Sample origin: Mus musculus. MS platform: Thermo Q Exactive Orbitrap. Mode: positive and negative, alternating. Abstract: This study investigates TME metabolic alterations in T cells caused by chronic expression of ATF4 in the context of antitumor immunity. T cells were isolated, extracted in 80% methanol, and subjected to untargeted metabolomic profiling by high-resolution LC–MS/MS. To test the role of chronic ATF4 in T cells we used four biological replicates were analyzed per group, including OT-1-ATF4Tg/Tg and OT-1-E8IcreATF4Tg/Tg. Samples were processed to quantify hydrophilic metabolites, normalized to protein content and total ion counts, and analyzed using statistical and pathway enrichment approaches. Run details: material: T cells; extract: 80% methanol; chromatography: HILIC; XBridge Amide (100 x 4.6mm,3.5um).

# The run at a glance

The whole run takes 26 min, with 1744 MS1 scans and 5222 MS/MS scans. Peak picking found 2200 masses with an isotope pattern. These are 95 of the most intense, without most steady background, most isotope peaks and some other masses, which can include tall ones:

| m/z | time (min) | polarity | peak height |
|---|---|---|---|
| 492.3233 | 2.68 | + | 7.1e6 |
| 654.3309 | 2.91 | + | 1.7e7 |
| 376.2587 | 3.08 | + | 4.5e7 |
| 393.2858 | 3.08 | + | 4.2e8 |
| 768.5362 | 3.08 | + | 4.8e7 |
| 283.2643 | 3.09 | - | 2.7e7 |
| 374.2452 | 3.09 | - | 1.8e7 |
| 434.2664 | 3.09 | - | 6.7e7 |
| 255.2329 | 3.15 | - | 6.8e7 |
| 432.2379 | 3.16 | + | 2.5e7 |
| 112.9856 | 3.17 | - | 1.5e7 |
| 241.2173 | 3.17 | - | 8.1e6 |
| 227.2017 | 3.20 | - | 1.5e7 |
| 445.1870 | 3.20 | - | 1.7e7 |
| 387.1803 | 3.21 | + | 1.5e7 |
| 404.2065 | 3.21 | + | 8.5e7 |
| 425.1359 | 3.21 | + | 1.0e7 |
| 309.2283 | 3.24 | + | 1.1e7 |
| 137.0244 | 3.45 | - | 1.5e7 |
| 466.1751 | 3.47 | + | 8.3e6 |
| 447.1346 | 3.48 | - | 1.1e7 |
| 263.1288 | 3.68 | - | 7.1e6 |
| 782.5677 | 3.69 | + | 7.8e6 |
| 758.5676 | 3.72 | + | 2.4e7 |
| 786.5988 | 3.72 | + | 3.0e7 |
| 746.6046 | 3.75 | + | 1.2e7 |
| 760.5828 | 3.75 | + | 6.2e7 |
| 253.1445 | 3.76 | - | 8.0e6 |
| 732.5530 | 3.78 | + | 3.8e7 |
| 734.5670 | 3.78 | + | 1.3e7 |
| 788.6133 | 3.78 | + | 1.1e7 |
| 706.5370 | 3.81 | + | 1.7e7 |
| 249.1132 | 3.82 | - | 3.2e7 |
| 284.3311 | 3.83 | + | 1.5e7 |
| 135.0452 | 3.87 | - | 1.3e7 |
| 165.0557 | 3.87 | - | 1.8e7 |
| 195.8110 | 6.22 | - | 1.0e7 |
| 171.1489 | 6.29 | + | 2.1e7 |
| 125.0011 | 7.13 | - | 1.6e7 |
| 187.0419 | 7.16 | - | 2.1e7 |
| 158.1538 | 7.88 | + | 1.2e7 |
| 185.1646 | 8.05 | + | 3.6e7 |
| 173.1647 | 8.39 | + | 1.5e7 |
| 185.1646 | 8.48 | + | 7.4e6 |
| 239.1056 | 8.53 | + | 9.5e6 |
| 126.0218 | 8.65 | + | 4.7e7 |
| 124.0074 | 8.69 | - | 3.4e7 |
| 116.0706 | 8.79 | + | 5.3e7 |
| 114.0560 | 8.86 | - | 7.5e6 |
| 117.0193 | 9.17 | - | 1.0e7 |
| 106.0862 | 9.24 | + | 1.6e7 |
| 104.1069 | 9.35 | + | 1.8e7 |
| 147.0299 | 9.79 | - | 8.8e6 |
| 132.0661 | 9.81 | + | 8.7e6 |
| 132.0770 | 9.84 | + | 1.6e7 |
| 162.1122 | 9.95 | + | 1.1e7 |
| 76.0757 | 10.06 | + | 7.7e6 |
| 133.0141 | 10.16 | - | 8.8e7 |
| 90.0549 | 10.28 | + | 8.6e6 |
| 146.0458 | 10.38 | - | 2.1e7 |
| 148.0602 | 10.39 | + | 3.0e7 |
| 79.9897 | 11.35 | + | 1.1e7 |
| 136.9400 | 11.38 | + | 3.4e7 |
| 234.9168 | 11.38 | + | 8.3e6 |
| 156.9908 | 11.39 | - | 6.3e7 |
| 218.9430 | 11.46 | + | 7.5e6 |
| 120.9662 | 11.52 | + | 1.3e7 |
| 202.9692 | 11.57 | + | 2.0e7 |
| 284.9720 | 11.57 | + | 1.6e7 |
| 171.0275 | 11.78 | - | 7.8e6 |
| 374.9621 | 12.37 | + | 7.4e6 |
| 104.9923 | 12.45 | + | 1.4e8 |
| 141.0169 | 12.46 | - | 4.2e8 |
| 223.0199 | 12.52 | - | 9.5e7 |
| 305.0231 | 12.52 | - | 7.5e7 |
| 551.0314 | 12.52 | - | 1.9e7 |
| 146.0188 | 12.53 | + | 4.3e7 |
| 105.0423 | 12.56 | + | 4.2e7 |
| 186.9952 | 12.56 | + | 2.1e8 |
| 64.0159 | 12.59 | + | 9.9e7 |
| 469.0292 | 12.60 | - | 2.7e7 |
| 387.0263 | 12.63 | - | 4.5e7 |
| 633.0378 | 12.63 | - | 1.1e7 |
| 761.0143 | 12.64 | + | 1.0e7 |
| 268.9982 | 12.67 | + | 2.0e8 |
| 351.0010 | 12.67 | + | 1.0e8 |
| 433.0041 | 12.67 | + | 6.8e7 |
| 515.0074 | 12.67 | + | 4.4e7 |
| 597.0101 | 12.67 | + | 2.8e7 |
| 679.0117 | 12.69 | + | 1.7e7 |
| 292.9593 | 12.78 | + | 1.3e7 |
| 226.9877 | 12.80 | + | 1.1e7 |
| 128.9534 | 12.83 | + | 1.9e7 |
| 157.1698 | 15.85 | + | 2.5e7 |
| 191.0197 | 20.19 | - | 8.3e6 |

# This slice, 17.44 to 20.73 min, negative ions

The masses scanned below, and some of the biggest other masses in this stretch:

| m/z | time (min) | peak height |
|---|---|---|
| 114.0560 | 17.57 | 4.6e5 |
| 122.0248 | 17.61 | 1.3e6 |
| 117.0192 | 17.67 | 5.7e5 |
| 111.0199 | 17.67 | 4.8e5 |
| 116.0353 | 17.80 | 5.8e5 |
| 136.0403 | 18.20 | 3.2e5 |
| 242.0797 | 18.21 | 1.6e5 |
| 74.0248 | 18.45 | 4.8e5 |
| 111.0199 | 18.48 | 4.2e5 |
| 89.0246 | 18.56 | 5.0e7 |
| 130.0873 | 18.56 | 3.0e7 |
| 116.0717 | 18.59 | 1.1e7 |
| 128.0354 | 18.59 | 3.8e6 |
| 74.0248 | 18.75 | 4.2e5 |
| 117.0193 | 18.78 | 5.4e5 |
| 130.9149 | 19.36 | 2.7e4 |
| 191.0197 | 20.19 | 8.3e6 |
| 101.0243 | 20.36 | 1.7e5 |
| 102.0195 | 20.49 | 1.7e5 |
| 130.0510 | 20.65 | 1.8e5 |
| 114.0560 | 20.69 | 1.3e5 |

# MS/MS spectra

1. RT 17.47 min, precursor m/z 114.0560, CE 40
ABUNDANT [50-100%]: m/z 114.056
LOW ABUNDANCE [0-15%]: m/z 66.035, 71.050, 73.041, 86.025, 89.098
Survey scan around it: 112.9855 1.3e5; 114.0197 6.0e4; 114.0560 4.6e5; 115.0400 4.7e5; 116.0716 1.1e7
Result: Ion C5H8NO2-, likely [M-H]- of C5H9NO2; structure open. Estimated probability 0.82.
Peak assignments: 114.056 = C5H8NO2- precursor | 86.025 = C3H4NO2- (C2H4 lost) | 71.050 = C4H7O- (HNCO lost) | 66.035 = C4H4N- (CH4O2 lost)

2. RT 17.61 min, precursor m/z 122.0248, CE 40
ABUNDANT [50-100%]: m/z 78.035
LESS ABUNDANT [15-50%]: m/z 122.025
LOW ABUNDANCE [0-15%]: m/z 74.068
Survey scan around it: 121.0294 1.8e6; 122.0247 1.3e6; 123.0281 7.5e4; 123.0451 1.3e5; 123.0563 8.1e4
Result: Ion C6H4NO2-, likely [M-H]- of C6H5NO2; structure open. A better scan would help confirm this. Estimated probability 0.90.
Peak assignments: 122.025 = C6H4NO2- precursor | 78.035 = C5H4N- (CO2 lost)
Structure candidates for C6H5NO2 [M-H]-, most likely first: nicotinic acid, O=C(O)c1cccnc1 0.14 | Isonicotinic acid, O=C(O)c1ccncc1 0.04 | other 0.82

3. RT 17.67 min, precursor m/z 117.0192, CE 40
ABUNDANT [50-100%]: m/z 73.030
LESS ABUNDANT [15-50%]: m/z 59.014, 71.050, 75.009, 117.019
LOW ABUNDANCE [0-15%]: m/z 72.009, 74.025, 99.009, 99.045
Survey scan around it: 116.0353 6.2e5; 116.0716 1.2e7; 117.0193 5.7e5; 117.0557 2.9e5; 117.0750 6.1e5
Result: Tentatively Succinic acid, O=C(O)CCC(=O)O (C4H6O4, [M-H]-). Estimated probability 0.56. The spectrum may be mixed.
Peak assignments: 117.019 = C4H5O4- precursor | 99.009 = C4H3O3- (H2O lost) | 75.009 = C2H3O3- (C2H2O lost) | 73.030 = C3H5O2- (CO2 lost) | 59.014 = C2H3O2- (C2H2O2 lost)
Structure candidates for C4H6O4 [M-H]-, most likely first: Succinic acid, O=C(O)CCC(=O)O 0.56 | other 0.44

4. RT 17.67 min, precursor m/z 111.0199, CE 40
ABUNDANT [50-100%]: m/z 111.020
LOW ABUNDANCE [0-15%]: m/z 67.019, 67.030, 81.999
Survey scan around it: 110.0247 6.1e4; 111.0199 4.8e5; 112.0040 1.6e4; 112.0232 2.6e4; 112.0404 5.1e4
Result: The ion is C4H3N2O2-.

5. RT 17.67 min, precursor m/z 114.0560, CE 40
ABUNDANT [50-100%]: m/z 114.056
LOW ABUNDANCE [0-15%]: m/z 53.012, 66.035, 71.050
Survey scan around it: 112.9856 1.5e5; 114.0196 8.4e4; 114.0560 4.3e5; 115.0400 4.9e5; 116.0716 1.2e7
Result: Ion C5H8NO2-, likely [M-H]- of C5H9NO2; structure open. Estimated probability 0.75.
Peak assignments: 114.056 = C5H8NO2- precursor | 71.050 = C4H7O- (HNCO lost) | 66.035 = C4H4N- (CH4O2 lost)

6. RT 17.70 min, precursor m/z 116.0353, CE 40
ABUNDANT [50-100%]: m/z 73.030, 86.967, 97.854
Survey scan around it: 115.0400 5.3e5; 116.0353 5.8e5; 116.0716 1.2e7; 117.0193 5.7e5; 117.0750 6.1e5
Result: Ion C4H6NO3-, likely [M-H]- of C4H7NO3; structure open. The spectrum may be mixed.

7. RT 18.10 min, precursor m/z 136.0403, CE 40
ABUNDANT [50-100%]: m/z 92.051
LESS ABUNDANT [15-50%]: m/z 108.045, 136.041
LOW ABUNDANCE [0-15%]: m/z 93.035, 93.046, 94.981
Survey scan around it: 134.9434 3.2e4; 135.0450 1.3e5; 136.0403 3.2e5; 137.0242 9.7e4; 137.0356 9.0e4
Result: Ion C7H6NO2-, likely [M-H]- of C7H7NO2; structure open. Estimated probability 0.98.
Peak assignments: 136.041 = C7H6NO2- precursor | 108.045 = C6H6NO- (CO lost) | 93.035 = C6H5O- (HNCO lost) | 92.051 = C6H6N- (CO2 lost)
Structure candidates for C7H7NO2 [M-H]-, most likely first: 2-Aminobenzoic acid, Nc1ccccc1C(=O)O 0.05 | N-hydroxy-N-phenylformamide, O=CN(O)c1ccccc1 0.03 | 4-aminobenzoic acid, Nc1ccc(C(=O)O)cc1 0.03 | other 0.89

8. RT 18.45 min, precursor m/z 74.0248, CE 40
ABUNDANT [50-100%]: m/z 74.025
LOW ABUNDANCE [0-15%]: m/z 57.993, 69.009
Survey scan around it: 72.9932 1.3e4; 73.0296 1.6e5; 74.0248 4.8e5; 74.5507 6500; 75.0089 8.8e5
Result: Tentatively Acetohydroxamic acid, CC(=O)NO (C2H5NO2, [M-H]-). Estimated probability 0.69. Class: Carboxylic acids and derivatives. A better scan would help confirm this.
Peak assignments: 74.025 = C2H4NO2- precursor | 57.993 = CNO2- (CH4 lost)
Structure candidates for C2H5NO2 [M-H]-, most likely first: Acetohydroxamic acid, CC(=O)NO 0.69 | other 0.31

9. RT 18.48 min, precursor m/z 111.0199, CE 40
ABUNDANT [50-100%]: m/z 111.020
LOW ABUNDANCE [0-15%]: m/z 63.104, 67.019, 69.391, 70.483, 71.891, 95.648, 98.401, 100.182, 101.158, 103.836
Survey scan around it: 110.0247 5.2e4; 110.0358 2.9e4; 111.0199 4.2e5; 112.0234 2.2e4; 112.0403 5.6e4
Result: The ion is C4H3N2O2-. A better scan would help confirm this.

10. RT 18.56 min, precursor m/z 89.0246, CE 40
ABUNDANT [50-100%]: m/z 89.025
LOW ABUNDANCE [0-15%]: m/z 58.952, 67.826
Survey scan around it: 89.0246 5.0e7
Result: The ion is C3H5O3-. May be an in-source fragment.

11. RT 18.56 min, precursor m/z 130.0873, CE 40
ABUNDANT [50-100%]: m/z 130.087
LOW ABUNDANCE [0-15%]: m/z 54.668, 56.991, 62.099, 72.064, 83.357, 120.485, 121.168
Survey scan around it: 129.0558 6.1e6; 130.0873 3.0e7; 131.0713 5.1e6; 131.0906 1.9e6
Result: The ion is C6H12NO2-. A better scan would help confirm this.

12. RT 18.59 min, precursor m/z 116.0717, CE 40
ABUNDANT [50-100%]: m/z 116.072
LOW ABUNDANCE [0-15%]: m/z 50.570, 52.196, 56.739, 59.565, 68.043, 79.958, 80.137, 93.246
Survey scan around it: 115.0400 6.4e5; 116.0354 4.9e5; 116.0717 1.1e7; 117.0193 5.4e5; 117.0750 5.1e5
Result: The ion is C5H10NO2-. A better scan would help confirm this.

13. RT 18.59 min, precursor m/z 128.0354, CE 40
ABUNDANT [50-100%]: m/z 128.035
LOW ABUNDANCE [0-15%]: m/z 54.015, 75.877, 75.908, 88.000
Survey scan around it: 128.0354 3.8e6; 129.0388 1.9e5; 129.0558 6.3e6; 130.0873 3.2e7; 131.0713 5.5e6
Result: Tentative composition C5H6NO3-.

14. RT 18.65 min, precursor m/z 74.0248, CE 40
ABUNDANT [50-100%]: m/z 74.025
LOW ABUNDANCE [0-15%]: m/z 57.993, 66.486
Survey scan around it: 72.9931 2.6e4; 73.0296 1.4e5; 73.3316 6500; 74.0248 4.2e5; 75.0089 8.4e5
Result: Tentative composition C2H4NO2-. A better scan would help confirm this. Estimated probability 0.84.
Peak assignments: 74.025 = C2H4NO2- precursor | 57.993 = CNO2- (CH4 lost)
Structure candidates for C2H5NO2 [M-H]-, most likely first: Acetohydroxamic acid, CC(=O)NO 0.15 | other 0.85

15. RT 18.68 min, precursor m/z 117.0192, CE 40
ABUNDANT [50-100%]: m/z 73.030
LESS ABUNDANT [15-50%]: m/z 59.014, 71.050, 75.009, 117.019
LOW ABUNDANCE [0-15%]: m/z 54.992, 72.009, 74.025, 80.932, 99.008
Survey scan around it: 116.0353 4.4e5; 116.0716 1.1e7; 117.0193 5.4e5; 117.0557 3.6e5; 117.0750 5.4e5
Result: Tentatively Succinic acid, O=C(O)CCC(=O)O (C4H6O4, [M-H]-). Estimated probability 0.56. The spectrum may be mixed.
Peak assignments: 117.019 = C4H5O4- precursor | 99.008 = C4H3O3- (H2O lost) | 75.009 = C2H3O3- (C2H2O lost) | 73.030 = C3H5O2- (CO2 lost) | 59.014 = C2H3O2- (C2H2O2 lost)
Structure candidates for C4H6O4 [M-H]-, most likely first: Succinic acid, O=C(O)CCC(=O)O 0.56 | other 0.44

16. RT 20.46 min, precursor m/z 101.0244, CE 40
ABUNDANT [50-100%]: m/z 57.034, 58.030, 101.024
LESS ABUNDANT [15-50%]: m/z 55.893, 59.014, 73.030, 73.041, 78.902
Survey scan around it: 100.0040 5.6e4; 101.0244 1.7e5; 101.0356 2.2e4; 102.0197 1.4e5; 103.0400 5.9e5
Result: The ion is C4H5O3-. A better scan would help confirm this.

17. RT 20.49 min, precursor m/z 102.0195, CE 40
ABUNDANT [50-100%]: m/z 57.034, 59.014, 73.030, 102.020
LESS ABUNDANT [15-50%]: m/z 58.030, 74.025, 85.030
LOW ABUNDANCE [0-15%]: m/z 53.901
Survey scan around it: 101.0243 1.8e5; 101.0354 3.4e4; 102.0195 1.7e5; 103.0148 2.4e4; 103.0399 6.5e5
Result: The ion is C3H4NO3-. A better scan would help confirm this.

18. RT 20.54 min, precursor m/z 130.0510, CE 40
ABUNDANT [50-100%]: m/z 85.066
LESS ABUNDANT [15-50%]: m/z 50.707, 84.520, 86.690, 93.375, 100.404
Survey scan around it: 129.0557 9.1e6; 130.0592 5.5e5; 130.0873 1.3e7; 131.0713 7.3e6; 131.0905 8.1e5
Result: Tentative composition C5H8NO3-. A better scan would help confirm this. The spectrum may be mixed.

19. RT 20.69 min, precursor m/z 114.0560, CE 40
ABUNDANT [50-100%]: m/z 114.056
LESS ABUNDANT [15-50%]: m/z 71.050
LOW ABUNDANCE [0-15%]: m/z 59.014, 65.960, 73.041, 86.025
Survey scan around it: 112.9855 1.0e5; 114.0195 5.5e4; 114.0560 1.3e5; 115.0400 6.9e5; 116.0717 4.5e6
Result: Ion C5H8NO2-, likely [M-H]- of C5H9NO2; structure open. Estimated probability 0.87.
Peak assignments: 114.056 = C5H8NO2- precursor | 86.025 = C3H4NO2- (C2H4 lost) | 71.050 = C4H7O- (HNCO lost) | 59.014 = C2H3O2- (C3H5N lost)
Structure candidates for C5H9NO2 [M-H]-, most likely first: Proline, O=C(O)C1CCCN1 0.05 | 3-methyl-2-oxobutanamide, CC(C)C(=O)C(N)=O 0.03 | CC1(C)C(=O)NC1O (in silico) 0.03 | other 0.89

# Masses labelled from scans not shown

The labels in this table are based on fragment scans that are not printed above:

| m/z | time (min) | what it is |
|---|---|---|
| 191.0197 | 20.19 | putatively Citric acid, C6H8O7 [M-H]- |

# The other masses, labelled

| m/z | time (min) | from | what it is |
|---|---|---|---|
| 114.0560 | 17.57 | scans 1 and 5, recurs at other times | probably C5H9NO2 [M-H]- (perhaps background, or a peak's tail) |
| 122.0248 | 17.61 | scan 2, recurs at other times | probably C6H5NO2 [M-H]- (perhaps background, or a peak's tail) |
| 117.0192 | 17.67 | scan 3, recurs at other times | tentatively Succinic acid, C4H6O4 [M-H]- (the spectrum may be mixed) (perhaps background, or a peak's tail) |
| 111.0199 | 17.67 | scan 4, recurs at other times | probably C4H3N2O2- (perhaps background, or a peak's tail) |
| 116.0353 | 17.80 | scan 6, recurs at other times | probably C4H7NO3 [M-H]- (the spectrum may be mixed) (perhaps background, or a peak's tail) |
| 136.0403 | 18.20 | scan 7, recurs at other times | probably C7H7NO2 [M-H]- (perhaps background, or a peak's tail) |
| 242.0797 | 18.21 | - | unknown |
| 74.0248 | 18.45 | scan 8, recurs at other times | tentatively Acetohydroxamic acid, C2H5NO2 [M-H]- (perhaps background, or a peak's tail) |
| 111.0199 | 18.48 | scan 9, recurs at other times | probably C4H3N2O2- (perhaps background, or a peak's tail) |
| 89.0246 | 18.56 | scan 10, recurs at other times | probably C3H5O3- (perhaps background, or a peak's tail) |
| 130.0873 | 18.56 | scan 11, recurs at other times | probably C6H12NO2- (perhaps background, or a peak's tail) |
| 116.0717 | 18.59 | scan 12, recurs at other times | probably C5H10NO2- (perhaps background, or a peak's tail) |
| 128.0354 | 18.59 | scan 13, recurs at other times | tentatively C5H6NO3- (perhaps background, or a peak's tail) |
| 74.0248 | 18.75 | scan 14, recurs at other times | tentatively C2H4NO2- (perhaps background, or a peak's tail) |
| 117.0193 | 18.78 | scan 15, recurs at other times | tentatively Succinic acid, C4H6O4 [M-H]- (the spectrum may be mixed) (perhaps background, or a peak's tail) |
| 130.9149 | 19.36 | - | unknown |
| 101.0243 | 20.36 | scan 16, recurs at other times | probably C4H5O3- (perhaps background, or a peak's tail) |
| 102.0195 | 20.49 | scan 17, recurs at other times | probably C3H4NO3- (perhaps background, or a peak's tail) |
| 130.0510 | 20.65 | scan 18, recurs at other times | tentatively C5H8NO3- (the spectrum may be mixed) (perhaps background, or a peak's tail) |
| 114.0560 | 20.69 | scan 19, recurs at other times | probably C5H9NO2 [M-H]- (perhaps background, or a peak's tail) |